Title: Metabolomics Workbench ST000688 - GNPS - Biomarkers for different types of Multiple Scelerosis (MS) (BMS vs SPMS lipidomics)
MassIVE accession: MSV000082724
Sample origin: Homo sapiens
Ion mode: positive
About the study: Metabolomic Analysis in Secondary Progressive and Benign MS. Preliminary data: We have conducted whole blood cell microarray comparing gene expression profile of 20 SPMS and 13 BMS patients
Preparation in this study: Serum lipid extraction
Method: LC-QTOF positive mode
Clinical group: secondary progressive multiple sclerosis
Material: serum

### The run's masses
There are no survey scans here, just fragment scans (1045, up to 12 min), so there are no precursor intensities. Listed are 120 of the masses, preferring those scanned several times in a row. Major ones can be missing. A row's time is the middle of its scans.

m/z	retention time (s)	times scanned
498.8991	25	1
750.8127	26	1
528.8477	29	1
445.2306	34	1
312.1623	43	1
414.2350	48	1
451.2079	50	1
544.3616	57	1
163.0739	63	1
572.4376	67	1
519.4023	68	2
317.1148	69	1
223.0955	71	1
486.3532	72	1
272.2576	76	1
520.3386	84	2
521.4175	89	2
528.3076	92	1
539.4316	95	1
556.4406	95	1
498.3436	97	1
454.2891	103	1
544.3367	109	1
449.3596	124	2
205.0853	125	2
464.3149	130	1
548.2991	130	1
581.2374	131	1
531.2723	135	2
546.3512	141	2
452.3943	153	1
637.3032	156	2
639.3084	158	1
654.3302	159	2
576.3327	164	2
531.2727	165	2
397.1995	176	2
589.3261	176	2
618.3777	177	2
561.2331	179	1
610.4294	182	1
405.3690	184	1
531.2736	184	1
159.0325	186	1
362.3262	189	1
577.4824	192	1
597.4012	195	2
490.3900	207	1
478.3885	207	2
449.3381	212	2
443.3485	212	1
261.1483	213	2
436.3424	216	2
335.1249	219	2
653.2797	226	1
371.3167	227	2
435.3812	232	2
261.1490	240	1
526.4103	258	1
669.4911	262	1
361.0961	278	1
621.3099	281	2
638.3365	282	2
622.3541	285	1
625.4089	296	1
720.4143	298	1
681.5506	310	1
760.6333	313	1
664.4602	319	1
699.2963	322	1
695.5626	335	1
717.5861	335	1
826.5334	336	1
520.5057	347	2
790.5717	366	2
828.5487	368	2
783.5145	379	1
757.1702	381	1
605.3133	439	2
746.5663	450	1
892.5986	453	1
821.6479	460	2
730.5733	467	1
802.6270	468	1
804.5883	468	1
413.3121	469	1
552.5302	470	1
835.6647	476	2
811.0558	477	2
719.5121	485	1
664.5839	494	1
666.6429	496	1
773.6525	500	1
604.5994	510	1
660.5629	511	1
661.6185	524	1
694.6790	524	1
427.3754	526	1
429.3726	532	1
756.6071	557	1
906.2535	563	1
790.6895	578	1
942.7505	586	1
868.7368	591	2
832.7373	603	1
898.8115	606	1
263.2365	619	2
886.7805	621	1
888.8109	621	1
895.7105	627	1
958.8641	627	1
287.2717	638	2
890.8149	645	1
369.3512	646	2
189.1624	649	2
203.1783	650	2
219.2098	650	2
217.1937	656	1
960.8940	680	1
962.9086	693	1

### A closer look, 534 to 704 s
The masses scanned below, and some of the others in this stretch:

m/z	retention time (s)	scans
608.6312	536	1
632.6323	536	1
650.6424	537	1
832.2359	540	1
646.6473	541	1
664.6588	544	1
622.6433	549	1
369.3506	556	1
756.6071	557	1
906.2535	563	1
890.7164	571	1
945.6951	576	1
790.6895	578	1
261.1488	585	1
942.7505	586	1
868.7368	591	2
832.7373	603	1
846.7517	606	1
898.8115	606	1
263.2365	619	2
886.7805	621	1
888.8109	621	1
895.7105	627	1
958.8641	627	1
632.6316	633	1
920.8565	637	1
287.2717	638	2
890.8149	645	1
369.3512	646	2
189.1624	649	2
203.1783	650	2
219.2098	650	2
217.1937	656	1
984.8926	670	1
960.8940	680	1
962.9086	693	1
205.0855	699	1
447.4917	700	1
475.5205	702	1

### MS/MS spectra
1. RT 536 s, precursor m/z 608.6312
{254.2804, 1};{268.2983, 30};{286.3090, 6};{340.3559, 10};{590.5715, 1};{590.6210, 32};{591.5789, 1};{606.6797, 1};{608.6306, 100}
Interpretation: Likely formula C40H81NO2 ([M+H]+, ion C40H82NO2+). Class: Fatty Acyls.
Peaks:
- 268.2983 C18H38N+
- 286.3090 C18H40NO+
- 340.3559 C22H46NO+
- 590.6210 C40H80NO+ loss of H2O
- 608.6306 precursor

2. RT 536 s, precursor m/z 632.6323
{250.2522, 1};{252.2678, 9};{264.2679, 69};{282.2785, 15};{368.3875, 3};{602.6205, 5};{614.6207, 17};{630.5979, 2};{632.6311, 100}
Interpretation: Composition C42H82NO2+; not identified further. Class: Sphingolipids.
Peaks:
- 252.2678 C17H34N+
- 264.2679 C18H34N+
- 282.2785 C18H36NO+
- 368.3875 C24H50NO+
- 602.6205 C41H80NO+ loss of CH2O
- 614.6207 C42H80NO+ loss of H2O
- 632.6311 precursor

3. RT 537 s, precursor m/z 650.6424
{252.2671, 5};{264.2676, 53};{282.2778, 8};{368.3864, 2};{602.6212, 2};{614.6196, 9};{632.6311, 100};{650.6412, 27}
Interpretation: Cer 18:1;O2/24:0, C42H83NO3, [M+H]+; ceramide by its class-specific fragments.
Peaks:
- 252.2671 C17H34N+
- 264.2676 C18H34N+
- 282.2778 C18H36NO+
- 614.6196 C42H80NO+ loss of 2 H2O
- 632.6311 C42H82NO2+ loss of H2O
- 650.6412 precursor

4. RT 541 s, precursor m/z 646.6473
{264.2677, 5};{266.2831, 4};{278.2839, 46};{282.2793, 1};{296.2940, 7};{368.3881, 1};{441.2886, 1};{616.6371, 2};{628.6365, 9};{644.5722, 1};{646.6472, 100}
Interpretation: Composition C43H84NO2+; not identified further. Class: Sphingolipids.
Peaks:
- 264.2677 C18H34N+
- 266.2831 C18H36N+
- 278.2839 C19H36N+
- 296.2940 C19H38NO+
- 616.6371 C42H82NO+ loss of CH2O
- 628.6365 C43H82NO+ loss of H2O
- 646.6472 precursor

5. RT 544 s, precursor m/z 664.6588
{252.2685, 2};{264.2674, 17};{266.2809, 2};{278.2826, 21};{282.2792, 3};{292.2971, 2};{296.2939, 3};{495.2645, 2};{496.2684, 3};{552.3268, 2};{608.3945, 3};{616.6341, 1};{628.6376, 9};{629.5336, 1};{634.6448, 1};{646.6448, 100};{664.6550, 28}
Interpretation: Likely formula C43H85NO3 ([M+H]+, ion C43H86NO3+). Class: Sphingolipids.
Peaks:
- 264.2674 C18H34N+
- 278.2826 C19H36N+
- 628.6376 C43H82NO+ loss of 2 H2O
- 646.6448 C43H84NO2+ loss of H2O
- 664.6550 precursor

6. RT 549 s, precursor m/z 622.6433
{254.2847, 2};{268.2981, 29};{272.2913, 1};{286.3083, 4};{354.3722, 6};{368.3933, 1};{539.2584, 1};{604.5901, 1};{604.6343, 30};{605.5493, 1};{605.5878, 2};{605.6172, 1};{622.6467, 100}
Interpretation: Likely formula C41H83NO2 ([M+H]+, ion C41H84NO2+). Class: Fatty Acyls.
Peaks:
- 254.2847 C17H36N+
- 268.2981 C18H38N+
- 286.3083 C18H40NO+
- 354.3722 C23H48NO+
- 622.6467 precursor
Ranked candidates for C41H83NO2 [M+H]+:
- CCCCCCCCCCCCCCCCCCCCCCC(=O)NC(C)C(O)CCCCCCCCCCCCCCC (in silico), p=0.19
- none of these, p=0.81

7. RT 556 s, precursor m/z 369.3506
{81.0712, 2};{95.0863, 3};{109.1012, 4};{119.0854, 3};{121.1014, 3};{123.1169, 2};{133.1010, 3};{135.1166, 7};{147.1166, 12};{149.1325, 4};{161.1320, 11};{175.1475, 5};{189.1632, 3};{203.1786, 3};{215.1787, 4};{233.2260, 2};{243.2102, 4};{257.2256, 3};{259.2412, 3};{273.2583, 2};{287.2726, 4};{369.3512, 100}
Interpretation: Composition C27H45+; not identified further. Class: Steroids and steroid derivatives.
Peaks:
- 95.0863 C7H11+
- 109.1012 C8H13+
- 119.0854 C9H11+
- 121.1014 C9H13+
- 123.1169 C9H15+
- 133.1010 C10H13+
- 135.1166 C10H15+
- 147.1166 C11H15+
- 149.1325 C11H17+
- 161.1320 C12H17+
- 175.1475 C13H19+
- 189.1632 C14H21+
- 203.1786 C15H23+
- 215.1787 C16H23+
- 233.2260 C17H29+
- 243.2102 C18H27+
- 257.2256 C19H29+
- 259.2412 C19H31+
- 273.2583 C20H33+ loss of C7H12
- 287.2726 C21H35+ loss of C6H10
- 369.3512 precursor

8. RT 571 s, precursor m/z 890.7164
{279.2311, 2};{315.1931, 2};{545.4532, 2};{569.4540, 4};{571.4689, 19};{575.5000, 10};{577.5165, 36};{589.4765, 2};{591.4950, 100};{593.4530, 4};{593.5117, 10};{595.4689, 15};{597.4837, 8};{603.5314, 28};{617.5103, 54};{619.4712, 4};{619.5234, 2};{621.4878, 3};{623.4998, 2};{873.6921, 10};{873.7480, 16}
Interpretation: Tentative composition C57H96NO6+.
Peaks:
- 571.4689 C37H63O4+
- 575.5000 C37H67O4+
- 577.5165 C37H69O4+
- 591.4950 C37H67O5+
- 593.4530 C39H61O4+
- 593.5117 C37H69O5+
- 595.4689 C39H63O4+
- 597.4837 C39H65O4+
- 603.5314 C39H71O4+
- 617.5103 C39H69O5+
- 873.6921 C57H93O6+ loss of NH3

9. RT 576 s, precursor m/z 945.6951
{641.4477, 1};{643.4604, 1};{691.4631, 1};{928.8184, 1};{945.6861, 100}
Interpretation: Tentative composition C61H94NaO6+. Another ion of the same compound would help confirm this.

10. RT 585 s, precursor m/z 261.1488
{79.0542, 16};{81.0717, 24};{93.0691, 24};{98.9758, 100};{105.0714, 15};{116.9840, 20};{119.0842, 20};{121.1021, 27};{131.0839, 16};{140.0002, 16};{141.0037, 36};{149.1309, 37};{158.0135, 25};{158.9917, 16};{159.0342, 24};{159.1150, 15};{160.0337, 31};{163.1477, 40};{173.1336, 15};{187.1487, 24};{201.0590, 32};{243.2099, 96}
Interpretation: Mass differences fit C2H2O3 to 187.1487. By mass alone: 163.1477 C12H19+, 121.1021 C9H13+, 93.0691 C7H9+, 79.0542 C6H7+.

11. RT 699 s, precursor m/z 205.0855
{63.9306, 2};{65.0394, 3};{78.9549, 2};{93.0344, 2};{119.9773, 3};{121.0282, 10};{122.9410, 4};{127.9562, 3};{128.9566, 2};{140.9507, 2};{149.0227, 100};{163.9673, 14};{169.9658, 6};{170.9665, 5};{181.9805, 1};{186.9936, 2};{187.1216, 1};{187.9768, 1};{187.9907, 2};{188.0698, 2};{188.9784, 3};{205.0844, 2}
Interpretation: Likely Monobutyl phthalate, CCCCOC(=O)c1ccccc1C(=O)O or a close isomer (C12H14O4, [M+H-H2O]+). Class: Benzene and substituted derivatives.
Peaks:
- 121.0282 C7H5O2+ loss of C5H8O
- 149.0227 C8H5O3+ loss of C4H8
- 205.0844 precursor
Ranked candidates for C12H14O4 [M+H-H2O]+:
- Monobutyl phthalate, CCCCOC(=O)c1ccccc1C(=O)O, p=0.40
- none of these, p=0.60

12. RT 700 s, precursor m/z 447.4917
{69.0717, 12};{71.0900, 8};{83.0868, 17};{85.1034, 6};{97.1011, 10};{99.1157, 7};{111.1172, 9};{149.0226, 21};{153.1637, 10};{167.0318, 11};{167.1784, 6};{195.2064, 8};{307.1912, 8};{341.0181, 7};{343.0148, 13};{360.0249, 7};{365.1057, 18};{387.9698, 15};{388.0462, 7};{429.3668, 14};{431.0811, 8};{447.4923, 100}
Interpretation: By mass alone: 167.1784 C12H23+, 153.1637 C11H21+, 111.1172 C8H15+, 99.1157 C7H15+, 97.1011 C7H13+.

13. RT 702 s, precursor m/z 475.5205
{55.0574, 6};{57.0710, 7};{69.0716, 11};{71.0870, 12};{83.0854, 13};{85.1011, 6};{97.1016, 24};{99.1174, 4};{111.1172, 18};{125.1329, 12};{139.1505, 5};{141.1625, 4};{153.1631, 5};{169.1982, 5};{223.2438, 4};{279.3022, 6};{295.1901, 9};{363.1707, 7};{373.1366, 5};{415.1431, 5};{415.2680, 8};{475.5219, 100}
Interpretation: Tentative formulas, best first: C34H67+ 0.39. By mass alone: 153.1631 C11H21+, 141.1625 C10H21+, 125.1329 C9H17+, 111.1172 C8H15+, 99.1174 C7H15+, 97.1016 C7H13+, 85.1011 C6H13+, 83.0854 C6H11+.

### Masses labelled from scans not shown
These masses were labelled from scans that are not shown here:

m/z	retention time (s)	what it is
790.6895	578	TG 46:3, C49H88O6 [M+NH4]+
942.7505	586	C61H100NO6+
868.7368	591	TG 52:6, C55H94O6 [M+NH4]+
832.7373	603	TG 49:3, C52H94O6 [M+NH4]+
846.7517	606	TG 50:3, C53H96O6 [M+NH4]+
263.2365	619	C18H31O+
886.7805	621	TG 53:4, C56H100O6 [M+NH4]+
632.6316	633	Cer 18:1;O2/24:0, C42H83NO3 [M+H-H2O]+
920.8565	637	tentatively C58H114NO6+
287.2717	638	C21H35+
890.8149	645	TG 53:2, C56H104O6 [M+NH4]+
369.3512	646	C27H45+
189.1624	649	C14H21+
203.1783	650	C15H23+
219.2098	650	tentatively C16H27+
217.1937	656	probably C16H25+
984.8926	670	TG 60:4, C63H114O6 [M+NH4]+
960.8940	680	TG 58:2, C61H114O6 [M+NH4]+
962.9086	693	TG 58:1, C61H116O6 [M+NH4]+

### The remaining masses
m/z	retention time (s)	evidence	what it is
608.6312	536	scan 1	probably C40H81NO2 [M+H]+
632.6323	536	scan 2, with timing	probably [M+H-H2O]+ of the molecule that gives 650.6424 (Cer 18:1;O2/24:0)
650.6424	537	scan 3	Cer 18:1;O2/24:0, C42H83NO3 [M+H]+
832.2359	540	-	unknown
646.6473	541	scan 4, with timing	probably [M+H-H2O]+ of the molecule that gives 664.6588 (C43H85NO3)
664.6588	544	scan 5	probably C43H85NO3 [M+H]+
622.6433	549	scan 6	probably C41H83NO2 [M+H]+
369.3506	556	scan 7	C27H45+
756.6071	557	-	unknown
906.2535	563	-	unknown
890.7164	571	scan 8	tentatively C57H96NO6+
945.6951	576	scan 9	tentatively C61H94NaO6+
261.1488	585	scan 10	unknown
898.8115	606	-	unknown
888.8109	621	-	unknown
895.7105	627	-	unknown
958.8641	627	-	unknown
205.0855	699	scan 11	likely Monobutyl phthalate or an isomer, C12H14O4 [M+H-H2O]+, usually a lab contaminant
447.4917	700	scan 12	unknown
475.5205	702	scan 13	unknown

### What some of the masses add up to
- At 537 s, 2 masses probably come from one molecule, Cer 18:1;O2/24:0 (C42H83NO3): 650.6424 [M+H]+ and 632.6323 [M+H-H2O]+.
- At 544 s, 2 masses probably come from one molecule, C43H85NO3: 664.6588 [M+H]+ and 646.6473 [M+H-H2O]+.